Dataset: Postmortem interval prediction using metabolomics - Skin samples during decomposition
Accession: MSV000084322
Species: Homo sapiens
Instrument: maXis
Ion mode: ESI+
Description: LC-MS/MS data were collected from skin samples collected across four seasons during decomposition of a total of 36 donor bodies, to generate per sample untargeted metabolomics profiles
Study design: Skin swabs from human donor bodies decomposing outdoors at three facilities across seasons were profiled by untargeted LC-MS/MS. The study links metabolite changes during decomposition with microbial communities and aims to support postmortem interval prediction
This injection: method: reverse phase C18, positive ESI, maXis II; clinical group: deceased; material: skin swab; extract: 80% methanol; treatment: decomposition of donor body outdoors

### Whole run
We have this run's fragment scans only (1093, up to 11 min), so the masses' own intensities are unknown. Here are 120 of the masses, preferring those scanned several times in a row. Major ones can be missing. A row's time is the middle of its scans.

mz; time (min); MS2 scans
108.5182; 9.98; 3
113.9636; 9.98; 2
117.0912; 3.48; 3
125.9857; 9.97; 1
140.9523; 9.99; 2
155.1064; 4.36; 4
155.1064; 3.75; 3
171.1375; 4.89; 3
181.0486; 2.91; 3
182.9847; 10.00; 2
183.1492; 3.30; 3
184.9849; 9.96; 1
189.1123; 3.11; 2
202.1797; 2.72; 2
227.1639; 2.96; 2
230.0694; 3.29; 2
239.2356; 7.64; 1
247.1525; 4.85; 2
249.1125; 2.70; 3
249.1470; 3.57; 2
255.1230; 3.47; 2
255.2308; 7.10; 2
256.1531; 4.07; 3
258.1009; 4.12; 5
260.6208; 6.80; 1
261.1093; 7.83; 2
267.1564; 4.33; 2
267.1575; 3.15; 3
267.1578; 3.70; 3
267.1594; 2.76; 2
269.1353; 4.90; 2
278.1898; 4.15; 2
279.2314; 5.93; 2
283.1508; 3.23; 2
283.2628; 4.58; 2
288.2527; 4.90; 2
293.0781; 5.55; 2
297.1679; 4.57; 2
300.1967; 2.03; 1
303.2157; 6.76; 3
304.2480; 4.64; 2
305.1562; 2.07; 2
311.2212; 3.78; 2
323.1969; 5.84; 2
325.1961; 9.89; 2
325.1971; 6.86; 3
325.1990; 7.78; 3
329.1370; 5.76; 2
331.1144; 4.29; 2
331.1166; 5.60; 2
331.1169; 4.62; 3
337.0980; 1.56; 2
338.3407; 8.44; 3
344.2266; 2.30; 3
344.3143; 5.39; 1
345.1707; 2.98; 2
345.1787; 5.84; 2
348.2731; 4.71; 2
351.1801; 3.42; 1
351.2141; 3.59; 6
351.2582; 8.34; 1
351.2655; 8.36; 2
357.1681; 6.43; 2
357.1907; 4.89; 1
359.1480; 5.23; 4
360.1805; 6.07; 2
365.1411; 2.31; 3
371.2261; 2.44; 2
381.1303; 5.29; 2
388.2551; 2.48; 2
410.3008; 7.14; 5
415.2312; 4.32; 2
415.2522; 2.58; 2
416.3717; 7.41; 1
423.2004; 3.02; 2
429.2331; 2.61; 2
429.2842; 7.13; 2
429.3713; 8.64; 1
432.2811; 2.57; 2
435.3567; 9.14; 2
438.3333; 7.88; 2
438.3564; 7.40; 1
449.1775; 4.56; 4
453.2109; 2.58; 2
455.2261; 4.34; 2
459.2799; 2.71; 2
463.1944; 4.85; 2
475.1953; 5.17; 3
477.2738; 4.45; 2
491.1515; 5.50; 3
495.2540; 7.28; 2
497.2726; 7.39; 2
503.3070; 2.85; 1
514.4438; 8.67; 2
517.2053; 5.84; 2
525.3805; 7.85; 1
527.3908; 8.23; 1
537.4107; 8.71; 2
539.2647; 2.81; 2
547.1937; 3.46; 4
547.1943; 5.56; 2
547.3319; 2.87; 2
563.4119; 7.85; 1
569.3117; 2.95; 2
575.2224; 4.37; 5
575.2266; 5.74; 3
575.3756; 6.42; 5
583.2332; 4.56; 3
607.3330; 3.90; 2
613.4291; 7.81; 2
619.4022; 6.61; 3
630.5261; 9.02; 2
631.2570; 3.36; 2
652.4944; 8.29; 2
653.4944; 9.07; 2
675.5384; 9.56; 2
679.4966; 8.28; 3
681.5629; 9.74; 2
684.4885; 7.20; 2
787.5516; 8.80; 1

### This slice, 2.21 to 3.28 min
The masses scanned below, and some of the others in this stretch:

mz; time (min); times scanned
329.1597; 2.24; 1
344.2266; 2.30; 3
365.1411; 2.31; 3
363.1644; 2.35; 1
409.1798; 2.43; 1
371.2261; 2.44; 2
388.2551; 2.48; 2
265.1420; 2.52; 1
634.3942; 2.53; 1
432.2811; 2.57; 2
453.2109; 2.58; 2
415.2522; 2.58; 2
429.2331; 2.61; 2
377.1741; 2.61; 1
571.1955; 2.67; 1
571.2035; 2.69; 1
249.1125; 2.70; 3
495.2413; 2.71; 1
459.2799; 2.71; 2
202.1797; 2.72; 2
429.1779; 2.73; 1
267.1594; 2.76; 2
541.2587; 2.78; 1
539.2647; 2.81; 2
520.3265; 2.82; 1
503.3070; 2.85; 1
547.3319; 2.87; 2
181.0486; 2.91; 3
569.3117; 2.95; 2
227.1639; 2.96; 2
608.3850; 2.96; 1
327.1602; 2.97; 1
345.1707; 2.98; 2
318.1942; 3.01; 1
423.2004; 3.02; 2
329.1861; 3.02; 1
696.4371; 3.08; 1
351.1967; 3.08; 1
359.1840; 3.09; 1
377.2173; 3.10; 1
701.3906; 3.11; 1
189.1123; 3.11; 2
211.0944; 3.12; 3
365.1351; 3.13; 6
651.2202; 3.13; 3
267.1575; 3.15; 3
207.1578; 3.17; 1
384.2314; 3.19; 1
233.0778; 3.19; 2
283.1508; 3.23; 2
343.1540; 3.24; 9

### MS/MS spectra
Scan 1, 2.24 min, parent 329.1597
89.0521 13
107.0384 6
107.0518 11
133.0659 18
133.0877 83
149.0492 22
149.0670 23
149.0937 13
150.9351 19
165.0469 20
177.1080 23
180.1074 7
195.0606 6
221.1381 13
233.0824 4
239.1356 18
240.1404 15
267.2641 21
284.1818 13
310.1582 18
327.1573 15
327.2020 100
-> Ion formula probably C16H25O7+. This scan alone may not settle the call. Some main peaks are unassigned, so the spectrum may be mixed.

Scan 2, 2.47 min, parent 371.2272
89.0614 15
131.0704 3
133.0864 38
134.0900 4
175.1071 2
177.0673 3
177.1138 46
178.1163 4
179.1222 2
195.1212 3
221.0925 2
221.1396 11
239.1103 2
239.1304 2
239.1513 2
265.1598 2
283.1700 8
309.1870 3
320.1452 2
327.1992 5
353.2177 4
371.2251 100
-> Ion formula C16H35O9+; adduct and structure open. Confidence 1.00. Likely class: Organooxygen compounds.
Peaks:
  371.2251 precursor
  353.2177 C16H33O8+ (loss of H2O)
  327.1992 C14H31O8+ (loss of C2H4O)
  239.1513 C10H23O6+ (loss of C6H12O3)
  239.1304 C13H19O4+
  239.1103 C9H19O7+ (loss of C7H16O2)
  221.1396 C10H21O5+ (loss of C6H14O4)
  195.1212 C8H19O5+ (loss of C8H16O4)
  177.1138 C8H17O4+ (loss of C8H18O5)
  133.0864 C6H13O3+
  131.0704 C6H11O3+
  89.0614 C4H9O2+

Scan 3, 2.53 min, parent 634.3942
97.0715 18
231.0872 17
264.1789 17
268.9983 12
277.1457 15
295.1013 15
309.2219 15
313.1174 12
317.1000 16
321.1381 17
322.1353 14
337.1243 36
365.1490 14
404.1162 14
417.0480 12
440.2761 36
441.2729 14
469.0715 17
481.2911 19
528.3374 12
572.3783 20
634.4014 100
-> Formula candidates: C35H56NO9+ 0.17.

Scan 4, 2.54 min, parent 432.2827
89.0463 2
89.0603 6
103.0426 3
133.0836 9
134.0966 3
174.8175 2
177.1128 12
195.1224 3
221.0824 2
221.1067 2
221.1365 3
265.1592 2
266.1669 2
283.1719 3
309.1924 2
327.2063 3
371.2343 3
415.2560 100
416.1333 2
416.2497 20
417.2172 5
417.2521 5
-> Ion formula C18H42NO10+; adduct and structure open. Confidence 1.00. Likely class: Organooxygen compounds.
Peaks:
  416.2497 C17H38NO10+ (loss of CH4)
  415.2560 C18H39O10+ (loss of NH3)
  177.1128 C8H17O4+
  89.0603 C4H9O2+

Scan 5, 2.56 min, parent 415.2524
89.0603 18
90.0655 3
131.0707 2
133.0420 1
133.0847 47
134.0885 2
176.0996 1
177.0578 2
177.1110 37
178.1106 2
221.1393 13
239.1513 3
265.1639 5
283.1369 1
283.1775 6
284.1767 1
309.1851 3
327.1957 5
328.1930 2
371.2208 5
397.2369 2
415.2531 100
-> Nonaethylene glycol, C18H38O10, [M+H]+, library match (level 2). SMILES OCCOCCOCCOCCOCCOCCOCCOCCOCCO Isomers are not excluded. Class: Organic oxygen compounds / Organooxygen compounds.
Peaks:
  415.2531 precursor
  283.1775 C12H27O7+ (loss of C6H12O3)
  265.1639 C12H25O6+ (loss of C6H14O4)
  239.1513 C10H23O6+ (loss of C8H16O4)
  221.1393 C10H21O5+ (loss of C8H18O5)
  177.1110 C8H17O4+
  133.0847 C6H13O3+
  131.0707 C6H11O3+
  89.0603 C4H9O2+

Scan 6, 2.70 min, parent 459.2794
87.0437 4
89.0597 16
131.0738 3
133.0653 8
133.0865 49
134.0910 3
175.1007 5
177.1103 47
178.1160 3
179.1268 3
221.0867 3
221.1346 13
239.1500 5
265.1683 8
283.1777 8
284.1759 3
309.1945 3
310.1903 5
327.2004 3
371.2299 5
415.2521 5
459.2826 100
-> Formula C20H42O11, ion [M+H]+. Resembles decaethylene glycol (OCCOCCOCCOCCOCCOCCOCCOCCOCCOCCO) but not peak for peak; possibly an isomer.
Peaks:
  459.2826 precursor
  415.2521 C18H39O10+ (loss of C2H4O)
  371.2299 C16H35O9+ (loss of C4H8O2)
  327.2004 C14H31O8+ (loss of C6H12O3)
  283.1777 C12H27O7+ (loss of C8H16O4)
  239.1500 C10H23O6+
  221.1346 C17H17+
  179.1268 C8H19O4+
  177.1103 C8H17O4+
  133.0865 C6H13O3+
  89.0597 C4H9O2+
  87.0437 C4H7O2+

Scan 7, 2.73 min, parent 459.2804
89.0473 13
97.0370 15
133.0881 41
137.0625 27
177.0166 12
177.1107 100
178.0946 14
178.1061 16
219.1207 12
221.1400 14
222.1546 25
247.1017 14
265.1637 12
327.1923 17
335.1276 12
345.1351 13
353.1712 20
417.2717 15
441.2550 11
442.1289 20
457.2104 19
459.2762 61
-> [M+H]+ of C20H42O11, probably decaethylene glycol, OCCOCCOCCOCCOCCOCCOCCOCCOCCOCCO.

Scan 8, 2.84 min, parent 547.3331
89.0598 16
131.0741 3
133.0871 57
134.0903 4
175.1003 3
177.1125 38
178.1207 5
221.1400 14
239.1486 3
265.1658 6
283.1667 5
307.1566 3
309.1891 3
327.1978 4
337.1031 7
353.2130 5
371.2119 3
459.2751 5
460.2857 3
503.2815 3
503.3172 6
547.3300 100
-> [M+H]+ of C24H50O13; best candidate, uncertain: dodecaethylene glycol, OCCOCCOCCOCCOCCOCCOCCOCCOCCOCCOCCOCCO. Confidence 0.68. Likely class: Organooxygen compounds.
Peaks:
  547.3300 precursor
  309.1891 C14H29O7+
  283.1667 C19H23O2+
  265.1658 C12H25O6+
  239.1486 C10H23O6+
  221.1400 C10H21O5+
  177.1125 C8H17O4+
  133.0871 C6H13O3+
  89.0598 C4H9O2+
Chance of each structure for C24H50O13 [M+H]+:
  dodecaethylene glycol, OCCOCCOCCOCCOCCOCCOCCOCCOCCOCCOCCOCCO 0.68
  not listed 0.32

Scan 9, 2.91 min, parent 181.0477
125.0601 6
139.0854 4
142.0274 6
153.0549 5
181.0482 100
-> Ion formula probably C9H9O4+. This scan alone may not settle the call. Confidence 0.74.
Peaks:
  181.0482 precursor
  153.0549 C8H9O3+ (loss of CO)
  125.0601 C7H9O2+ (loss of C2O2)
Chance of each structure for C9H8O4 [M+H]+:
  7-methylidene-1,3a-dihydrofuro[3,4-c]oxepine-3,4-dione, C=C1C=C2COC(=O)C2C(=O)OC1 0.19
  not listed 0.81

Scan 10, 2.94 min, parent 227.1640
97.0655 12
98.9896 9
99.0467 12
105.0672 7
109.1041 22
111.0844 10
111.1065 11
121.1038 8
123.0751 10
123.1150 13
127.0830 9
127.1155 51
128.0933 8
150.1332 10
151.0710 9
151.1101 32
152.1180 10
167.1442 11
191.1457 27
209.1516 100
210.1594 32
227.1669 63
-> Likely formula C13H22O3 ([M+H]+, ion C13H23O3+). Confidence 0.79.
Peaks:
  227.1669 precursor
  209.1516 C13H21O2+ (loss of H2O)
  167.1442 C11H19O+ (loss of C2H4O2)
  151.1101 C10H15O+ (loss of C3H8O2)
  97.0655 C6H9O+ (loss of C7H14O2)

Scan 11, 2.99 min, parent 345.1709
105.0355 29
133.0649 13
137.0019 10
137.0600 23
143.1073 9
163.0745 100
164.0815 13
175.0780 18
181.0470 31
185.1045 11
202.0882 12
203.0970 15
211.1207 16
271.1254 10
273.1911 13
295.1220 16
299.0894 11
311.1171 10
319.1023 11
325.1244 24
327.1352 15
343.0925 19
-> Ion formula C20H25O5+; adduct and structure open. This scan alone may not settle the call. Some main peaks are unassigned, so the spectrum may be mixed.

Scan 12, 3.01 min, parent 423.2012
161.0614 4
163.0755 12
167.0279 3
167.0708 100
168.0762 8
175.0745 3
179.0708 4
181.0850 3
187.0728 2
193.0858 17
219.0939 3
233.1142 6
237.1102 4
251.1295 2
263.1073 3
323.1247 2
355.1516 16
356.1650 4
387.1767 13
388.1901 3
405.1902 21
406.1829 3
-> [M+H]+ of C22H30O8; best candidate, uncertain: 5,5'-Dimethoxysecoisolariciresinol, COc1cc(CC(CO)C(CO)Cc2cc(OC)c(O)c(OC)c2)cc(OC)c1O. Confidence 0.57. Likely class: Dibenzylbutane lignans.
Peaks:
  405.1902 C22H29O7+ (loss of H2O)
  387.1767 C22H27O6+ (loss of 2 H2O)
  355.1516 C21H23O5+
  237.1102 C13H17O4+ (loss of C9H14O4)
  193.0858 C11H13O3+
  167.0708 C9H11O3+
  163.0755 C10H11O2+
Chance of each structure for C22H30O8 [M+H]+:
  5,5'-Dimethoxysecoisolariciresinol, COc1cc(CC(CO)C(CO)Cc2cc(OC)c(O)c(OC)c2)cc(OC)c1O 0.57
  not listed 0.43

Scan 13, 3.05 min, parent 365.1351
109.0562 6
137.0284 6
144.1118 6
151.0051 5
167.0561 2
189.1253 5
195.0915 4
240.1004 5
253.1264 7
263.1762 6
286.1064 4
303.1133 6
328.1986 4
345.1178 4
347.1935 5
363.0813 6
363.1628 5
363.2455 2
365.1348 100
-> Ion formula C20H22NaO5+; adduct and structure open. Another ion of the same compound would help confirm this.

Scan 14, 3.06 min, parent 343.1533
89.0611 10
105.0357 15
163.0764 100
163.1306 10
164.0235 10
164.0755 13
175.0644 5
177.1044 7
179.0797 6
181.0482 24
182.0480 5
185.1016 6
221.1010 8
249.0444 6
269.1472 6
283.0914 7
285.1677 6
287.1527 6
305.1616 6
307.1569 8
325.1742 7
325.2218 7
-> [M+H]+ of C20H22O5; best candidate, uncertain: Di(propylene glycol) dibenzoate, CC(COCC(C)OC(=O)c1ccccc1)OC(=O)c1ccccc1. Confidence 0.52.
Peaks:
  181.0482 C9H9O4+ (loss of C11H14O)
  163.0764 C10H11O2+ (loss of C10H12O3)
Chance of each structure for C20H22O5 [M+H]+:
  Di(propylene glycol) dibenzoate, CC(COCC(C)OC(=O)c1ccccc1)OC(=O)c1ccccc1 0.52
  2-(2-benzoyloxypropoxy)propyl benzoate, CC(COC(=O)c1ccccc1)OCC(C)OC(=O)c1ccccc1 0.04
  3-(2-benzoyloxypropoxy)propyl benzoate, CC(COCCCOC(=O)c1ccccc1)OC(=O)c1ccccc1 0.03
  not listed 0.41

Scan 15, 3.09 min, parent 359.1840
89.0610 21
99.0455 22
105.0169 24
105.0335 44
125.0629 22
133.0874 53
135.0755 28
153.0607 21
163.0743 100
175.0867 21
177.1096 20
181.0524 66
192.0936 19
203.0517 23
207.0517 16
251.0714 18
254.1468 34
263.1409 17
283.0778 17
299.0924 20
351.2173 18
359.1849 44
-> Ion formula probably C21H27O5+. Some main peaks are unassigned, so the spectrum may be mixed.

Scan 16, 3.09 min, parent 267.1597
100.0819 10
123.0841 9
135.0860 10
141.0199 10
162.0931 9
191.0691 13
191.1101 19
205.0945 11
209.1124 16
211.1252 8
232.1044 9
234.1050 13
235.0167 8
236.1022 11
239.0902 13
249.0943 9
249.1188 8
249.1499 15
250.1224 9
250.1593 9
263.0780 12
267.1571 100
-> Ion formula probably C15H23O4+. This scan alone may not settle the call.

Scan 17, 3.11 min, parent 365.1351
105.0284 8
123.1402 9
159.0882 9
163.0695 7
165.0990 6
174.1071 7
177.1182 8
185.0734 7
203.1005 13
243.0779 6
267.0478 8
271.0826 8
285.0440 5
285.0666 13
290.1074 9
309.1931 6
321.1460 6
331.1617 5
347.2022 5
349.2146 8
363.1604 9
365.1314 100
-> Precursor loses CO2 to 321.1460, C6H12O6 to 185.0734.

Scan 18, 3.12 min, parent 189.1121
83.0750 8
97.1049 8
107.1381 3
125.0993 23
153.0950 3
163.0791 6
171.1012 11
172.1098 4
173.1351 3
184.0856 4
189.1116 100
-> Ion formula C9H17O4+; adduct and structure open. This scan alone may not settle the call.

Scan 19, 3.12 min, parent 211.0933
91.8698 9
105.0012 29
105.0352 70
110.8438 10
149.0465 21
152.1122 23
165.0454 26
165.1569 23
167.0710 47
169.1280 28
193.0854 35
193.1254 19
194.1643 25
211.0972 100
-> Ion formula probably C11H15O4+. This scan alone may not settle the call.

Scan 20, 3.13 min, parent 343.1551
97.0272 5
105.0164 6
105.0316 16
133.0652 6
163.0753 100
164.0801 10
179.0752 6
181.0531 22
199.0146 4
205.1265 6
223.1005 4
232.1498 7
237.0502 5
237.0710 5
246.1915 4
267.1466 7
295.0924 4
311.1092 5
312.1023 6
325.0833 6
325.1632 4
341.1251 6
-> [M+H]+ of C20H22O5; probably Di(propylene glycol) dibenzoate, CC(COCC(C)OC(=O)c1ccccc1)OC(=O)c1ccccc1 or a near isomer. Confidence 0.75.
Peaks:
  163.0753 C10H11O2+ (loss of C10H12O3)
  133.0652 C9H9O+
  97.0272 C5H5O2+
Chance of each structure for C20H22O5 [M+H]+:
  Di(propylene glycol) dibenzoate, CC(COCC(C)OC(=O)c1ccccc1)OC(=O)c1ccccc1 0.47
  not listed 0.53

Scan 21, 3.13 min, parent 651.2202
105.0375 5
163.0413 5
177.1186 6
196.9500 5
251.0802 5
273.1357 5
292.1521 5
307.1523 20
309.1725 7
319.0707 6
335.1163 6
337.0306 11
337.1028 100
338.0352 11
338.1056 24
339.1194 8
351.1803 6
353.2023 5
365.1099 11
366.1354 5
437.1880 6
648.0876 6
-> Ion formula C36H36NaO10+; adduct and structure open. This scan alone may not settle the call. Confidence 0.96.
Peaks:
  335.1163 C17H19O7+
  319.0707 C21H12NaO2+
  309.1725 C17H25O5+
  273.1357 C13H21O6+

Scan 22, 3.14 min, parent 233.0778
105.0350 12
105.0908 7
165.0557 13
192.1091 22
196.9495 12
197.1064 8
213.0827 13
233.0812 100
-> Ion formula probably C11H14NaO4+. Another ion of the same compound would help confirm this.

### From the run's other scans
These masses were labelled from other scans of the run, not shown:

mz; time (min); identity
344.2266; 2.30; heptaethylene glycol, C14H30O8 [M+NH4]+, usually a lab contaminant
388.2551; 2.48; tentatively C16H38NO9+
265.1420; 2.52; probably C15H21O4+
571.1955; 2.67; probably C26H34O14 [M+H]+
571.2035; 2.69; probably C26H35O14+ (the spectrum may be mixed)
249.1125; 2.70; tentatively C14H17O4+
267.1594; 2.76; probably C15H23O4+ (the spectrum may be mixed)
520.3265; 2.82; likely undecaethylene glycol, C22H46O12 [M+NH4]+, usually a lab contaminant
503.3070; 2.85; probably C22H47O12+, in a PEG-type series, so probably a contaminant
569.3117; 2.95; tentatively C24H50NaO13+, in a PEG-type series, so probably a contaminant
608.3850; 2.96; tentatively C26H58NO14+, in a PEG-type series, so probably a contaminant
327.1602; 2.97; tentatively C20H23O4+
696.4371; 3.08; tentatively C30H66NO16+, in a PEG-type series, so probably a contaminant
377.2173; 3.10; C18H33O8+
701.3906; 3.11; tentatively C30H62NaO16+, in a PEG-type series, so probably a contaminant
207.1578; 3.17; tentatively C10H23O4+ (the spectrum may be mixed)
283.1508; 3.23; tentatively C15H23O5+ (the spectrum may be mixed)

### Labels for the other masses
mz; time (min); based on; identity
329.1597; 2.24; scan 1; tentatively C16H25O7+ (the spectrum may be mixed)
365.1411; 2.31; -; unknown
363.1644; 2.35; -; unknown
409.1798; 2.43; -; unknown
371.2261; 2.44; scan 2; C16H35O9+, in a PEG-type series, so probably a contaminant
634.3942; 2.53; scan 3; unknown
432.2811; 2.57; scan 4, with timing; probably [M+NH4]+ of the molecule that gives 415.2522 (putatively Nonaethylene glycol), usually a lab contaminant
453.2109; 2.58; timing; probably [M+K]+ of the molecule that gives 415.2522 (putatively Nonaethylene glycol), usually a lab contaminant
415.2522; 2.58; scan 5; putatively Nonaethylene glycol, C18H38O10 [M+H]+, usually a lab contaminant
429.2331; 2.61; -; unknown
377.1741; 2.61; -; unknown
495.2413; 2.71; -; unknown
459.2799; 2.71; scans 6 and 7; likely decaethylene glycol, C20H42O11 [M+H]+, usually a lab contaminant
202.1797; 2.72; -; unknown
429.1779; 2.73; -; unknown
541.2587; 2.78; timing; probably [M+K]+ of the molecule that gives 520.3265 (likely undecaethylene glycol), usually a lab contaminant
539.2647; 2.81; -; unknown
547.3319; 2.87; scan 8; tentatively dodecaethylene glycol, C24H50O13 [M+H]+, usually a lab contaminant
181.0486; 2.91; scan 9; tentatively C9H9O4+
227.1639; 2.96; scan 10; probably C13H22O3 [M+H]+
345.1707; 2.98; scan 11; probably C20H25O5+ (the spectrum may be mixed)
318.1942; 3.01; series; probably an ethoxylated polymer, in a series with steps of C2H4O
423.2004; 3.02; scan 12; tentatively 5,5'-Dimethoxysecoisolariciresinol, C22H30O8 [M+H]+
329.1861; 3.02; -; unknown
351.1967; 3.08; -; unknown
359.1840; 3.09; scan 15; tentatively C21H27O5+ (the spectrum may be mixed)
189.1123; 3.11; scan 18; probably C9H17O4+
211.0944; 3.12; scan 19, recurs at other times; tentatively C11H15O4+ (perhaps background, or a peak's tail)
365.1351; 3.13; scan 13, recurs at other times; probably C20H22NaO5+ (perhaps background, or a peak's tail)
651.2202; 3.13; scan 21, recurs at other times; probably C36H36NaO10+ (perhaps background, or a peak's tail)
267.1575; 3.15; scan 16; tentatively C15H23O4+
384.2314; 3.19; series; probably an ethoxylated polymer, in a series with steps of C2H4O
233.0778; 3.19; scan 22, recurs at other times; tentatively C11H14NaO4+ (perhaps background, or a peak's tail)
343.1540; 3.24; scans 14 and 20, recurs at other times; likely Di(propylene glycol) dibenzoate or an isomer, C20H22O5 [M+H]+, usually a lab contaminant (perhaps background, or a peak's tail)

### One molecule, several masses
- At 2.58 min, 3 masses probably come from one molecule, putatively Nonaethylene glycol (C18H38O10), usually a lab contaminant: 415.2522 [M+H]+, 432.2811 [M+NH4]+ and 453.2109 [M+K]+.
- At 2.82 min, 2 masses probably come from one molecule, likely undecaethylene glycol (C22H46O12), usually a lab contaminant: 520.3265 [M+NH4]+ and 541.2587 [M+K]+.